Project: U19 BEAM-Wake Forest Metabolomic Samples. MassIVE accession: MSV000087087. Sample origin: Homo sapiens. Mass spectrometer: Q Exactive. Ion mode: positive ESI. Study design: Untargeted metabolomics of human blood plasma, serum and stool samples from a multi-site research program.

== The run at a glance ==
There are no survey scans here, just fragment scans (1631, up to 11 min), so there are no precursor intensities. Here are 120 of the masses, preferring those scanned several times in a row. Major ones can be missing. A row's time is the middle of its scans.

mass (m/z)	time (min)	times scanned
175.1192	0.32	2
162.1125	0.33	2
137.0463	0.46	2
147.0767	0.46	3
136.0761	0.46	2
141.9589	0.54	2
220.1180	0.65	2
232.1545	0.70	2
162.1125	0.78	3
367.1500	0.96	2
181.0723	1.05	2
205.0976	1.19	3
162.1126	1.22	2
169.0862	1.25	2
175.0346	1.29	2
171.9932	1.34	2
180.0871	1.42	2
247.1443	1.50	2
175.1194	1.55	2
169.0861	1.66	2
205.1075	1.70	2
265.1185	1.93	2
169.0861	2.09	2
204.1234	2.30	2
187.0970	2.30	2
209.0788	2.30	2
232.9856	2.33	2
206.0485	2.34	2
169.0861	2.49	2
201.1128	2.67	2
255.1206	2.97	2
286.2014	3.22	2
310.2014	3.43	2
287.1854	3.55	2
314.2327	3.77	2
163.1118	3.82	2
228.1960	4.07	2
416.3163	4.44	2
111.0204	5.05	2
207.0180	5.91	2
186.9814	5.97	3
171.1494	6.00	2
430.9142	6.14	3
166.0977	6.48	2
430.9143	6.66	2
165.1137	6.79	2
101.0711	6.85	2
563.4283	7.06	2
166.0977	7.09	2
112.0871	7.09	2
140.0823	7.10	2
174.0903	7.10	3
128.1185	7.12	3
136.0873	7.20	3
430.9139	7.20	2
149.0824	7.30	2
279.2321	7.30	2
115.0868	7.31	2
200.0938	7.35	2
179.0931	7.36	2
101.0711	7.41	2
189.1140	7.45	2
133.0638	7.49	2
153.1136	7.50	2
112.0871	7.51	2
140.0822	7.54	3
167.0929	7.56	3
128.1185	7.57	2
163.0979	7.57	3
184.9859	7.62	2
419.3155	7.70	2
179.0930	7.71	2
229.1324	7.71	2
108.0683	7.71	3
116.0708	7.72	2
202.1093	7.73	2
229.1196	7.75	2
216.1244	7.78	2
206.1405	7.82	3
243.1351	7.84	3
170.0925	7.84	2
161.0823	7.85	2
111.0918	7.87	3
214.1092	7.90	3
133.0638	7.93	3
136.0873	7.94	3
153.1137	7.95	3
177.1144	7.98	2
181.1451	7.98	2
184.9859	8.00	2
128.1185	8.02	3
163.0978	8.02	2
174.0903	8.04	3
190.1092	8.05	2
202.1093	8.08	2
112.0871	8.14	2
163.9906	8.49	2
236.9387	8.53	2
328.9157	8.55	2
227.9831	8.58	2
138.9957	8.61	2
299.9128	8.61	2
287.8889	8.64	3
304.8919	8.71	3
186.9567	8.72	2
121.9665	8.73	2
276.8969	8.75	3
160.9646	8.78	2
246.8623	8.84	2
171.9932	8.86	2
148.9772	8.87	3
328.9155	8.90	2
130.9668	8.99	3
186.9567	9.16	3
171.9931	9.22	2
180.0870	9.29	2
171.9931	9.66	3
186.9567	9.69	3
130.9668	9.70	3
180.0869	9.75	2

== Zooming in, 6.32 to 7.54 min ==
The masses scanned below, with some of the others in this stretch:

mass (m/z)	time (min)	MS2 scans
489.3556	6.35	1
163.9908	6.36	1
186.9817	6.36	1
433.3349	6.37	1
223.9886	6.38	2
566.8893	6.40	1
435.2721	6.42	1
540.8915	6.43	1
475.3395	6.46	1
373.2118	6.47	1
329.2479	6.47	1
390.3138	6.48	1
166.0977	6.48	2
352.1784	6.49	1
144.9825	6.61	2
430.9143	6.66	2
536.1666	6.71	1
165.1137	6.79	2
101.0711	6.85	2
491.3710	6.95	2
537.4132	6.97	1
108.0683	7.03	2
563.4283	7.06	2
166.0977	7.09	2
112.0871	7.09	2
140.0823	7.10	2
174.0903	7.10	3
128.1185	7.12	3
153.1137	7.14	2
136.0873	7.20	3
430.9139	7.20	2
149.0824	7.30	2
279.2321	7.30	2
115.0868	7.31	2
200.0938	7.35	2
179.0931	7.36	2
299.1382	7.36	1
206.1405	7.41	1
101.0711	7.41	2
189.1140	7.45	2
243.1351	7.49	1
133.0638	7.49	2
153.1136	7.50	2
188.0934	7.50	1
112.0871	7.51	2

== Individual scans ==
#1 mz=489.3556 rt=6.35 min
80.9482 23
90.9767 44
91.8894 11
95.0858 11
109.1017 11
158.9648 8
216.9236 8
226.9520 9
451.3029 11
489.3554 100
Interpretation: Tentative composition C28H50NaO5+. This ion alone may not settle the call.

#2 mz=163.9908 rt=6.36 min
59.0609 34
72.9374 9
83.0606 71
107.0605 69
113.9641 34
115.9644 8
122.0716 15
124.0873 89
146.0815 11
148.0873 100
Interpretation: Unknown.

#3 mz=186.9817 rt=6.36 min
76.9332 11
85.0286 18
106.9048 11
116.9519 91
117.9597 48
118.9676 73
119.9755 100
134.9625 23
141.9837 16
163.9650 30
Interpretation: Reads as inorganic or metal-containing ion. (p = 0.80)

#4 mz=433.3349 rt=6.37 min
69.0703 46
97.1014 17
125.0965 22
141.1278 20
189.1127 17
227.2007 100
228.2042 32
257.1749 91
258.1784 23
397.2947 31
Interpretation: Tentative composition C23H46NO6+. The selected precursor is its M+1 isotope peak. (p = 0.64)

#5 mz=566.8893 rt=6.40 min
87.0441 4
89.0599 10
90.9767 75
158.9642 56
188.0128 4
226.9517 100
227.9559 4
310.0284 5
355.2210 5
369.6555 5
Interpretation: Reads as salt cluster ion. (p = 0.80)

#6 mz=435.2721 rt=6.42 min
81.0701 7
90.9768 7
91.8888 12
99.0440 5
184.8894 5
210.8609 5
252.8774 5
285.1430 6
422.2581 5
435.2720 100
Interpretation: The ion is C23H40NaO6+. This ion alone may not settle the call.

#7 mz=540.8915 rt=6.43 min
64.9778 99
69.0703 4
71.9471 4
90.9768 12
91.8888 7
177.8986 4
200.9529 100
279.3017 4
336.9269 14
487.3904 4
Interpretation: Reads as inorganic or metal-containing ion. (p = 0.80)

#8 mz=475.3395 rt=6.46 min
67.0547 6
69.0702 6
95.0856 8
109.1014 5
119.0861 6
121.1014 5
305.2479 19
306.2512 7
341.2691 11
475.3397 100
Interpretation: Likely formula C27H48O5 ([M+Na]+, ion C27H48NaO5+). This ion alone may not settle the call. (p = 0.86).
Annotated peaks:
- 67.0547 C5H7+
- 69.0702 C5H9+
- 95.0856 C7H11+
- 109.1014 C8H13+
- 119.0861 C9H11+
- 121.1014 C9H13+
- 305.2479 C20H33O2+
- 341.2691 C20H37O4+
- 475.3397 precursor

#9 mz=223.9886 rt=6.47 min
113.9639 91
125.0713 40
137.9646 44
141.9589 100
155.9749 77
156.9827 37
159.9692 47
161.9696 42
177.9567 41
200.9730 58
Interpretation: Reads as inorganic or metal-containing ion. (p = 0.80)

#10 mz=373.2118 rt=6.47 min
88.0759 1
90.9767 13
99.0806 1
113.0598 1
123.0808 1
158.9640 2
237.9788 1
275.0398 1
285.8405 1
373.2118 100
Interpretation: Fragments with one fitting formula: 123.0808 C8H11O+, 113.0598 C6H9O2+, 99.0806 C6H11O+, 88.0759 C4H10NO+.

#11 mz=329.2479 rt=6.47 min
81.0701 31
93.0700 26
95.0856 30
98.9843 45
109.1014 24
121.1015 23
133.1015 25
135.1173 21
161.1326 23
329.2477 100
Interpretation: The ion is C22H33O2+. (p = 1.00).
Annotated peaks:
- 81.0701 C6H9+
- 93.0700 C7H9+
- 95.0856 C7H11+
- 109.1014 C8H13+
- 121.1015 C9H13+
- 133.1015 C10H13+
- 135.1173 C10H15+
- 161.1326 C12H17+
- 329.2477 precursor

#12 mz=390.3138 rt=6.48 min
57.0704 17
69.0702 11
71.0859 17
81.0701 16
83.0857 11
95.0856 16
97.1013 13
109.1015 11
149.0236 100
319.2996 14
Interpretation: Fragments with one fitting formula: 109.1015 C8H13+, 97.1013 C7H13+, 95.0856 C7H11+, 83.0857 C6H11+, 81.0701 C6H9+, 71.0859 C5H11+, 69.0702 C5H9+, 57.0704 C4H9+. Candidate ion formulas, none certain: C21H45NO3P+, score 0.31.

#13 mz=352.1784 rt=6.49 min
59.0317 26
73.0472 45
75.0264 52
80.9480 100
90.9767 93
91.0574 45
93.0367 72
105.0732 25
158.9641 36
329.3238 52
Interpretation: Unassigned.

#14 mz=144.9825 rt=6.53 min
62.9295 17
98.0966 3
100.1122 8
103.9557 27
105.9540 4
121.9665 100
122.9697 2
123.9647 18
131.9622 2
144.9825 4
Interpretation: Reads as inorganic or metal-containing ion. (p = 0.80)

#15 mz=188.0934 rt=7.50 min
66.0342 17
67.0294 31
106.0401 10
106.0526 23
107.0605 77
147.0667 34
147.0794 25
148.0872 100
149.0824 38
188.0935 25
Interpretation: Tentative composition C9H10N5+. May be an in-source fragment. (p = 0.80).
Annotated peaks:
- 66.0342 C4H4N+
- 67.0294 C3H3N2+
- 106.0401 C5H4N3+ loss of C4H6N2
- 106.0526 C6H6N2+•
- 107.0605 C6H7N2+ loss of C3H3N3
- 147.0667 C7H7N4+ loss of C2H3N
- 147.0794 C8H9N3+•
- 148.0872 C8H10N3+ loss of CN2
- 149.0824 C7H9N4+ loss of C2HN
- 188.0935 precursor

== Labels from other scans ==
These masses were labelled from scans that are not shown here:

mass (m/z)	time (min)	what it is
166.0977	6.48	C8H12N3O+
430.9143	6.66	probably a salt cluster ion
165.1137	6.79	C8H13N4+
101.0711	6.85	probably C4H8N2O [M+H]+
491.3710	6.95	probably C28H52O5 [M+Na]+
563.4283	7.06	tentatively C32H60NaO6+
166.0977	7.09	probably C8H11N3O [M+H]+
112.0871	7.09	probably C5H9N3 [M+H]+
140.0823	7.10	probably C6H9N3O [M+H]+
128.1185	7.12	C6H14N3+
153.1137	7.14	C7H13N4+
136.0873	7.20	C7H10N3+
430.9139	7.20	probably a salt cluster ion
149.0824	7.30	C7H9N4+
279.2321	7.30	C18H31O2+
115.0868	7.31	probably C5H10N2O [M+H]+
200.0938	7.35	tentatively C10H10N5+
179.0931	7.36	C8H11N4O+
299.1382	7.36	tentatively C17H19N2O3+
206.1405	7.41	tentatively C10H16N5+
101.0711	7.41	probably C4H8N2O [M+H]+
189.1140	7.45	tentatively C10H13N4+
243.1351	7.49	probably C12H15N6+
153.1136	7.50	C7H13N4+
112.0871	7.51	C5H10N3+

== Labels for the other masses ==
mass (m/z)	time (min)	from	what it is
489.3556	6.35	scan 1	tentatively C28H50NaO5+
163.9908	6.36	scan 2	unassigned
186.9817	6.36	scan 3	probably an inorganic or metal-containing ion
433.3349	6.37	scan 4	perhaps an isotope peak of C23H46NO6+
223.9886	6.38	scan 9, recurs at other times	probably an inorganic or metal-containing ion (perhaps background, or a peak's tail)
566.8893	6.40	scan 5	probably a salt cluster ion
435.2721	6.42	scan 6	probably C23H40NaO6+
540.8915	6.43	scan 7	probably an inorganic or metal-containing ion
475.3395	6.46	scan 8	probably C27H48O5 [M+Na]+
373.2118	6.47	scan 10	unassigned
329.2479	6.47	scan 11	C22H33O2+
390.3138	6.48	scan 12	unassigned
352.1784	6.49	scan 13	unassigned
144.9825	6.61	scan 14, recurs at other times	probably an inorganic or metal-containing ion (perhaps background, or a peak's tail)
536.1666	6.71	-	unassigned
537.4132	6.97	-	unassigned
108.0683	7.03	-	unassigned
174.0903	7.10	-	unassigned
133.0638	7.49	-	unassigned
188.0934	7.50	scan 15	tentatively C9H10N5+